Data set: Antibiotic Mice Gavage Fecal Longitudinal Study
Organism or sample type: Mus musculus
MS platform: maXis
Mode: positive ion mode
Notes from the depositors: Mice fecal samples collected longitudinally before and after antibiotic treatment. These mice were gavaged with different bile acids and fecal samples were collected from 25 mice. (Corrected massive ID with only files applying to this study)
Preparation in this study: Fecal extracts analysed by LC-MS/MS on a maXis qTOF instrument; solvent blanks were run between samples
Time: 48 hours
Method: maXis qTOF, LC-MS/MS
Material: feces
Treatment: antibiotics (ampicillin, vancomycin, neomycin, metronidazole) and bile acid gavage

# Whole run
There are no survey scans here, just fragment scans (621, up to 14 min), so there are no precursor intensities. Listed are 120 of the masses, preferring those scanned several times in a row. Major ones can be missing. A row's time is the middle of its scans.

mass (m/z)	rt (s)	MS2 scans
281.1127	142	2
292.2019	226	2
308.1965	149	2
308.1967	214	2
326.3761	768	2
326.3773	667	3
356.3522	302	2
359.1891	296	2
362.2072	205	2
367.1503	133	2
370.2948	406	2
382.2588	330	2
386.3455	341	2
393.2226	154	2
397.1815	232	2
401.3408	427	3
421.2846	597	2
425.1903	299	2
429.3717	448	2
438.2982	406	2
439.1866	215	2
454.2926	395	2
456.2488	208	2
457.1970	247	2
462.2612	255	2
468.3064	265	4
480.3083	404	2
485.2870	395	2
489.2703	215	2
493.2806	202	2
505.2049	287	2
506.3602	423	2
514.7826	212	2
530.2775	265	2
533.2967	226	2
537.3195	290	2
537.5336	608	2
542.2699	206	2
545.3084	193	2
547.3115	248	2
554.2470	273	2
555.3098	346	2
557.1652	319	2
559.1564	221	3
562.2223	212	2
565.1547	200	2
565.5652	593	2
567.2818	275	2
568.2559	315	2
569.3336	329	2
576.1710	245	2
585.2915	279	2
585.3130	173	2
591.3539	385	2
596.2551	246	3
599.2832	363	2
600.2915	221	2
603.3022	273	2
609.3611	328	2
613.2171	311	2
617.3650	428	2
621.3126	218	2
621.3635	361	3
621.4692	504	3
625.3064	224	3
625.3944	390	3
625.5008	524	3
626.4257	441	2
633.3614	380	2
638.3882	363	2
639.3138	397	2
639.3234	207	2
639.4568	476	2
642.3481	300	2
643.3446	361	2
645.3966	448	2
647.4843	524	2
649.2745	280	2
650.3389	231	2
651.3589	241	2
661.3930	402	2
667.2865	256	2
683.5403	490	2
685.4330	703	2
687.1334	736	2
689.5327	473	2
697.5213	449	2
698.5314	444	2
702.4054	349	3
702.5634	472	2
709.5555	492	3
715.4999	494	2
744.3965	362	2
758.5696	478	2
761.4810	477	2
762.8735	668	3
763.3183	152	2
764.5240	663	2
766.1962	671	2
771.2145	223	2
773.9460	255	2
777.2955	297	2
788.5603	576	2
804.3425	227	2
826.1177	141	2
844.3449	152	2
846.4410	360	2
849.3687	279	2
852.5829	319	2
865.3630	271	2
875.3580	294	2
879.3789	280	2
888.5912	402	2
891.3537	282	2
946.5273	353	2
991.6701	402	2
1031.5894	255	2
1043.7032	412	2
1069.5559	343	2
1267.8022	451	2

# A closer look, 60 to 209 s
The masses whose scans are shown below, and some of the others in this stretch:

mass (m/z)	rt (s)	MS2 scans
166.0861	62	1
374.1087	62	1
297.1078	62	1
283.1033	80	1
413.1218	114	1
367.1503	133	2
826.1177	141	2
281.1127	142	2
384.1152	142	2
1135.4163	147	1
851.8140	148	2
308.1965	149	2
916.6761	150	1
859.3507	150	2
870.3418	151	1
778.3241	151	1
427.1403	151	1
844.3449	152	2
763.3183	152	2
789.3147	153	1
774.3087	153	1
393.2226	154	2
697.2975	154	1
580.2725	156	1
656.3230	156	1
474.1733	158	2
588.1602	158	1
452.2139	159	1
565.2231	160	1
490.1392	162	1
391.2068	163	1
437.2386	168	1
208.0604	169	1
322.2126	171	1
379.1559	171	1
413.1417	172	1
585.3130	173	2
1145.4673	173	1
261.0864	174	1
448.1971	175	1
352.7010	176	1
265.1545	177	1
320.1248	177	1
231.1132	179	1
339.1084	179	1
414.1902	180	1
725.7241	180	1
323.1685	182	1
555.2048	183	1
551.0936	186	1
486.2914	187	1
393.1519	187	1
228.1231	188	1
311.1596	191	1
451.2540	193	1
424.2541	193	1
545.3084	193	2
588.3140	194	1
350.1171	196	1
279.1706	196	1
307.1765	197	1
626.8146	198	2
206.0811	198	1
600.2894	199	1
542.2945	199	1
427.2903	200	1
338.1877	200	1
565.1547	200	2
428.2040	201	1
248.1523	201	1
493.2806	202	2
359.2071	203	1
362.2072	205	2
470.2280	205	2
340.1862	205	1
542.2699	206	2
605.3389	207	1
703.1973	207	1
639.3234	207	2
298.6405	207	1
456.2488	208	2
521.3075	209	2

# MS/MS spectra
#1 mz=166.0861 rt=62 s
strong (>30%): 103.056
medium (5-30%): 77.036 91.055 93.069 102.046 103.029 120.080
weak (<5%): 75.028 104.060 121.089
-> Losses from the precursor: CH2O2 to 120.080, C2H5NO2 to 91.055. Best ion formula, uncertain: C9H12NO2+. The call may need more than this one scan. Some main peaks are unassigned, so the spectrum may be mixed.

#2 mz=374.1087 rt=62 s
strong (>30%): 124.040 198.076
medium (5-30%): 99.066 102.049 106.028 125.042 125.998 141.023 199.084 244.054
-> Losses from the precursor: C6H8O6 to 198.076. Best ion formula, uncertain: C15H20NO10+. (p = 0.55)

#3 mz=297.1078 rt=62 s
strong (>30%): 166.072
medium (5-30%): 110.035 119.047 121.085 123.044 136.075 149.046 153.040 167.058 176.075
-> By mass alone: 123.044 C7H7O2+, 121.085 C5H13O3+.

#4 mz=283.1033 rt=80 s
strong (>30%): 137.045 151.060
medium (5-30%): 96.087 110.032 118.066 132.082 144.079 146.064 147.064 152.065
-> Losses from the precursor: C6H10O4 to 137.045. Best ion formula, uncertain: C11H15N4O5+. (p = 0.67).
Structure candidates for C11H14N4O5 [M+H]+, most likely first:
- 0.10 1-Methylinosine, Cn1cnc2c(ncn2C2OC(CO)C(O)C2O)c1=O
- 0.03 6-O-methylinosine, COc1ncnc2c1ncn2C1OC(CO)C(O)C1O
- 0.87 not listed

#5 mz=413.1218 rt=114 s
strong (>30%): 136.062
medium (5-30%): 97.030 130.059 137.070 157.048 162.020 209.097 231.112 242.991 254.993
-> Best ion formula, uncertain: C15H21N6O6S+. A better scan would help confirm this. (p = 0.67)

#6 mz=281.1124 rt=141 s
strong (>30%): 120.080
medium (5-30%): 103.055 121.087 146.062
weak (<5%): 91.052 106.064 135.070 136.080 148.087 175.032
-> Ion C13H17N2O5+, likely [M+H]+ of C13H16N2O5; structure open. A better scan would help confirm this. (p = 0.92).
Structure candidates for C13H16N2O5 [M+H]+, most likely first:
- 0.44 H-phe-asp-oh, NC(Cc1ccccc1)C(=O)NC(CC(=O)O)C(=O)O
- 0.08 Asp-Phe, NC(CC(=O)O)C(=O)NC(Cc1ccccc1)C(=O)O
- 0.48 not listed

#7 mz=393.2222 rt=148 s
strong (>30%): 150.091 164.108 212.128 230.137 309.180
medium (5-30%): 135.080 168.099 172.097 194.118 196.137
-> By mass alone: 172.097 C8H14NO3+, 164.108 C10H14NO+.

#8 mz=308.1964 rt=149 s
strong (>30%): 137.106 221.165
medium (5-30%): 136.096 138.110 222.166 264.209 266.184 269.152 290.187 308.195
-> The ion is C16H26N3O3+. A better scan would help confirm this.

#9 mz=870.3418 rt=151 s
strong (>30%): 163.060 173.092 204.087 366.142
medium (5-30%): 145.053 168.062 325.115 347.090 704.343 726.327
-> By mass alone: 173.092 C7H13N2O3+.

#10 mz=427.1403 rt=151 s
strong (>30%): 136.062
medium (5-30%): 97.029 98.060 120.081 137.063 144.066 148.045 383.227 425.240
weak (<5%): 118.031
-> Ion C16H23N6O6S+, likely [M+H]+ of C16H22N6O6S; structure open. (p = 0.87). Likely class: 5'-deoxyribonucleosides. A better scan would help confirm this.
Structure candidates for C16H22N6O6S [M+H]+, most likely first:
- 0.17 CC(=O)NC(CCSCC1OC(n2cnc3c(N)ncnc32)C(O)C1O)C(=O)O (in silico)
- 0.83 not listed

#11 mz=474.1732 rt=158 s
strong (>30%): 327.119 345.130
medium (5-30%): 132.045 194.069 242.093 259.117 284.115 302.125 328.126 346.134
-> Losses from the precursor: C5H7NO3 to 345.130. Likely Folinic acid, Nc1nc(=O)c2c([nH]1)NCC(CNc1ccc(C(=O)NC(CCC(=O)O)C(=O)O)cc1)N2C=O (C20H23N7O7, [M+H]+). (p = 0.75).
Structure candidates for C20H23N7O7 [M+H]+, most likely first:
- 0.75 Folinic acid, Nc1nc(=O)c2c([nH]1)NCC(CNc1ccc(C(=O)NC(CCC(=O)O)C(=O)O)cc1)N2C=O
- 0.05 CN1C(=O)c2nc(N)nc(=O)n2CC1CNc1ccc(C(=O)NC(CCC(=O)O)C(=O)O)cc1
- 0.03 10-Formyltetrahydrofolate, Nc1nc2c(c(=O)[nH]1)NC(CN(C=O)c1ccc(C(=O)NC(CCC(=O)O)C(=O)O)cc1)CN2
- 0.17 not listed

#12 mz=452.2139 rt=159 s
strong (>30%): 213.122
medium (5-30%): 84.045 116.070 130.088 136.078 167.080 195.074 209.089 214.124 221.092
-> Best ion formula, uncertain: C20H30N5O7+. (p = 0.53)

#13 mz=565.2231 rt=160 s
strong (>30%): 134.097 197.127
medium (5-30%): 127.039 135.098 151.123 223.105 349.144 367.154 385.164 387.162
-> By mass alone: 151.123 C9H15N2+, 134.097 C9H12N+, 127.039 C6H7O3+.

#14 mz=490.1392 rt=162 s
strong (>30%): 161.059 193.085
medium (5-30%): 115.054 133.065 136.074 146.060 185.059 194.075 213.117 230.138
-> By mass alone: 115.054 C9H7+.

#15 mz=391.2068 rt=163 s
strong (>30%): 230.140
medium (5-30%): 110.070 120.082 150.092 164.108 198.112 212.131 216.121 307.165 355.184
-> By mass alone: 164.108 C10H14NO+, 150.092 C9H12NO+.

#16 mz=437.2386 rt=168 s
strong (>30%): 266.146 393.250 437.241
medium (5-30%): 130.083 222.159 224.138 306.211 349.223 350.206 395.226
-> Losses from the precursor: CO2 to 393.250.

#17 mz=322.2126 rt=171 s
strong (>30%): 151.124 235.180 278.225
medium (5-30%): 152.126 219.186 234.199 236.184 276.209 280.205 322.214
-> By mass alone: 151.124 C9H15N2+.

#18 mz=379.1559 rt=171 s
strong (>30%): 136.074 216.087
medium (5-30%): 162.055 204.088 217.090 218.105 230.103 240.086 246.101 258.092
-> Not annotated.

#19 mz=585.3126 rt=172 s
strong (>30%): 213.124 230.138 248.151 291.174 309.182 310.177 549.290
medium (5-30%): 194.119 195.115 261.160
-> Ion C27H45N4O10+, likely [M+H]+ of C27H44N4O10; structure open. (p = 0.84).
Structure candidates for C27H44N4O10 [M+H]+, most likely first:
- 0.11 CC(C)CC(NCC(=O)C(O)C(O)C(O)CO)C(=O)N1CCCC1C(=O)N1CCCC1C(=O)N1CCCC1C(=O)O (in silico)
- 0.03 CCC(C)C(NCC(=O)C(O)C(O)C(O)CO)C(=O)N1CCCC1C(=O)N1CCCC1C(=O)N1CCCC1C(=O)O (in silico)
- 0.86 not listed

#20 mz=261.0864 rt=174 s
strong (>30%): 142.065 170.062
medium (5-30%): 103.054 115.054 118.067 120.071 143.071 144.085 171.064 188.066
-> Best ion formula, uncertain: C13H13N2O4+. Some main peaks are unassigned, so the spectrum may be mixed.

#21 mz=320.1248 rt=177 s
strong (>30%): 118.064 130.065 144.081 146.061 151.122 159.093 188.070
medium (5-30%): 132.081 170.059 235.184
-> The ion is C15H18N3O5+.

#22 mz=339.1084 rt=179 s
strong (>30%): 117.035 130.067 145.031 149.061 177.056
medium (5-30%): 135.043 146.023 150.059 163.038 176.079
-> Losses from the precursor: C6H10O5 to 177.056. The ion is C16H19O8+. A better scan would help confirm this. Some main peaks are unassigned, so the spectrum may be mixed.

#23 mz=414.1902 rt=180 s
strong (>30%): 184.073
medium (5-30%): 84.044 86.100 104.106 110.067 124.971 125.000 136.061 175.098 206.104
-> By mass alone: 104.106 C5H14NO+, 84.044 C4H6NO+.

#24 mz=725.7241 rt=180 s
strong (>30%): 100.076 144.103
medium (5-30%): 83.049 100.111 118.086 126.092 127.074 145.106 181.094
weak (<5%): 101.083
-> By mass alone: 144.103 C7H14NO2+, 126.092 C7H12NO+, 118.086 C5H12NO2+, 83.049 C5H7O+.

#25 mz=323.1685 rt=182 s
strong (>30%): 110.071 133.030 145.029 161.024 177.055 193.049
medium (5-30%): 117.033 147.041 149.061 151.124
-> By mass alone: 151.124 C9H15N2+, 110.071 C5H8N3+. Possible markers: 110.071 (histidine immonium).

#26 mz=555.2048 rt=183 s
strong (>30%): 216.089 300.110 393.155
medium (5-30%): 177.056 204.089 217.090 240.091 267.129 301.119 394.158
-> Losses from the precursor: C6H10O5 to 393.155. Best ion formula, uncertain: C25H32N4NaO9+. Another ion of the same compound would help confirm this. (p = 0.67)

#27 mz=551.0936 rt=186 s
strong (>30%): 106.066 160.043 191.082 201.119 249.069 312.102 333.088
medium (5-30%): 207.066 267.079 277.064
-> No annotation.

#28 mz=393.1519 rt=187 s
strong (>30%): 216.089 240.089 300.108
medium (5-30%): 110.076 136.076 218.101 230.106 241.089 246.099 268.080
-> Ion C16H21N6O6+, likely [M+H]+ of C16H20N6O6; structure open. (p = 0.74).
Structure candidates for C16H20N6O6 [M+H]+, most likely first:
- 0.54 COC(=O)NC(C(=O)OC)C(O)Cc1c(C)nc2n(C)c3nc[nH]c3c(=O)n12
- 0.46 not listed

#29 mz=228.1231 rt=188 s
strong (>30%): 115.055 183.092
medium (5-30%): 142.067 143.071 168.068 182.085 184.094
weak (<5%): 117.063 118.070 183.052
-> Best ion formula, uncertain: C11H18NO4+. The call may need more than this one scan. Some main peaks are unassigned, so the spectrum may be mixed.

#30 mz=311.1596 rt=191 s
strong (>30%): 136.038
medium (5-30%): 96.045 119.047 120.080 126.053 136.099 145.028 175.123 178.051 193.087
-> By mass alone: 120.080 C8H10N+, 96.045 C5H6NO+. Formula candidates: C15H23N2O5+, score 0.40.

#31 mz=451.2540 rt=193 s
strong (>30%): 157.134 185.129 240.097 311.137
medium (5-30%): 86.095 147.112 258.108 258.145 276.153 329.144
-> By mass alone: 157.134 C8H17N2O+, 147.112 C6H15N2O2+.

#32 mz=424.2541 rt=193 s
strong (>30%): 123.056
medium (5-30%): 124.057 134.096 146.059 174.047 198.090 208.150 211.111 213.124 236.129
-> By mass alone: 134.096 C9H12N+, 123.056 C6H7N2O+.

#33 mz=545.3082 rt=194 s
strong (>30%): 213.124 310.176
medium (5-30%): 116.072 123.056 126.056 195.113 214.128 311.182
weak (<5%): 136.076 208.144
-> Ion C27H41N6O6+, likely [M+H]+ of C27H40N6O6; structure open. (p = 0.77)

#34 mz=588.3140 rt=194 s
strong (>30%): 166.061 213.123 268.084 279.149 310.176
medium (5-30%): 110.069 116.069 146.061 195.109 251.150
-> Unknown.

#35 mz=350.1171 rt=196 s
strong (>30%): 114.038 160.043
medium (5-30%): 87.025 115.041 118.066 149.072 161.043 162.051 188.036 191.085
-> [M+H]+ of C16H19N3O4S; a weak lead is Ampicillin, CC1(C)SC2C(NC(=O)C(N)c3ccccc3)C(=O)N2C1C(=O)O or something close to it. (p = 0.56) Likely class: Lactams.

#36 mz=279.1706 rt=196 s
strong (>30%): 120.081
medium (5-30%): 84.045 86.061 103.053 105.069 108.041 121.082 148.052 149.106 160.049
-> [M+H]+ of C15H22N2O3; a weak lead is Phenylalanylisoleucine, CCC(C)C(NC(=O)C(N)Cc1ccccc1)C(=O)O or something close to it. (p = 0.58) Likely class: Carboxylic acids and derivatives.

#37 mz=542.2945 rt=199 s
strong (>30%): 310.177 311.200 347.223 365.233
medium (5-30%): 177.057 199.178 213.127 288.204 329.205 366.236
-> Unassigned.

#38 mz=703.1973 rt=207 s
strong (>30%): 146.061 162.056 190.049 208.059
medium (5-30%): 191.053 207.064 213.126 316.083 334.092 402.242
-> Formula C30H34ClF3N4O10 ([M+H]+), rings plus double bonds: 14. No structure assigned.

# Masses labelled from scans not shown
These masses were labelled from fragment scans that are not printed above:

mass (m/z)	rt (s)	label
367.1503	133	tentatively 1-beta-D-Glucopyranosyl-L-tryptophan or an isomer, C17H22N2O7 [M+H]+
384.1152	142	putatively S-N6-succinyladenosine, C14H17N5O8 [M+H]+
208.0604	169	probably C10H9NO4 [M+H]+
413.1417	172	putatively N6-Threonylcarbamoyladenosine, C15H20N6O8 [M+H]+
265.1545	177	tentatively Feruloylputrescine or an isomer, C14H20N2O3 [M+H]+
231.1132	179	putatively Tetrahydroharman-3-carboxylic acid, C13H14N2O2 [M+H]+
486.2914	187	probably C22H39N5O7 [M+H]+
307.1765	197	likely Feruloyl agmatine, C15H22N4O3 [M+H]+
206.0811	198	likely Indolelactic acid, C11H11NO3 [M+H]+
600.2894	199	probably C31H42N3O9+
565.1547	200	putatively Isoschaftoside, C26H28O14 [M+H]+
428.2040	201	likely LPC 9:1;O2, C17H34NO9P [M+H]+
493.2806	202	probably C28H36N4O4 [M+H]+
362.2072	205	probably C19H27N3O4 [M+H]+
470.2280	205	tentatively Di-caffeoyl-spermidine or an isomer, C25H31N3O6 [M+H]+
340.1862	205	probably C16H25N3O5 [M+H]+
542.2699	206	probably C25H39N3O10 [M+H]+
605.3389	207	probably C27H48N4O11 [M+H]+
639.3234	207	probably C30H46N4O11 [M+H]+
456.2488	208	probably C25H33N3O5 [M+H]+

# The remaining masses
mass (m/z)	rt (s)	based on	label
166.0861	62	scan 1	tentatively C9H12NO2+ (the spectrum may be mixed)
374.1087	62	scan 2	tentatively C15H20NO10+
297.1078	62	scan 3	unassigned
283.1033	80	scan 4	tentatively C11H15N4O5+
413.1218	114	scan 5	tentatively C15H21N6O6S+
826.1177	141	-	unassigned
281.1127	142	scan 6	probably C13H16N2O5 [M+H]+
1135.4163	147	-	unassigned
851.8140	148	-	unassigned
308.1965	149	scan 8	probably C16H26N3O3+
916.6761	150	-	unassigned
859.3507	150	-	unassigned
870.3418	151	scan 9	unassigned
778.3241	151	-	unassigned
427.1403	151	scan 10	probably C16H22N6O6S [M+H]+
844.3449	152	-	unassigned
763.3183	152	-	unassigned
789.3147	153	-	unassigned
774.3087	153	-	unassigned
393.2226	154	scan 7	unassigned
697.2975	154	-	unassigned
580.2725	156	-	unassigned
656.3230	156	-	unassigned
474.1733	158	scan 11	likely Folinic acid, C20H23N7O7 [M+H]+
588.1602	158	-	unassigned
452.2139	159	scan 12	tentatively C20H30N5O7+
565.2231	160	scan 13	unassigned
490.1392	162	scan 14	unassigned
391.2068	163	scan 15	unassigned
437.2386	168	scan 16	unassigned
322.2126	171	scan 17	unassigned
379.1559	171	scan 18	unassigned
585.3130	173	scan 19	probably C27H44N4O10 [M+H]+
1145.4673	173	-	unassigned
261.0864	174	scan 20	tentatively C13H13N2O4+ (the spectrum may be mixed)
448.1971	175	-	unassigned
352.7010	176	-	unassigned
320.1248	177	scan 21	probably C15H18N3O5+
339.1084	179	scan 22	probably C16H19O8+ (the spectrum may be mixed)
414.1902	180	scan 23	unassigned
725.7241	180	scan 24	unassigned
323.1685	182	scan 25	unassigned
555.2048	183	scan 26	tentatively C25H32N4NaO9+
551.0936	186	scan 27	unassigned
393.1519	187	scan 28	probably C16H20N6O6 [M+H]+
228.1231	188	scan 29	tentatively C11H18NO4+ (the spectrum may be mixed)
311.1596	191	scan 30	unassigned
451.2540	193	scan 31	unassigned
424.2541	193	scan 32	unassigned
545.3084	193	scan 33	probably C27H40N6O6 [M+H]+
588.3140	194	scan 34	unassigned
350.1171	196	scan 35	tentatively Ampicillin or an isomer, C16H19N3O4S [M+H]+
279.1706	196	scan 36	tentatively Phenylalanylisoleucine or an isomer, C15H22N2O3 [M+H]+
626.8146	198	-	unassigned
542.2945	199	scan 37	unassigned
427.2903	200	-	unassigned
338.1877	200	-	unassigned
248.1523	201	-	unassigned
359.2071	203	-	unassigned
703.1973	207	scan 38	probably C30H34ClF3N4O10 [M+H]+
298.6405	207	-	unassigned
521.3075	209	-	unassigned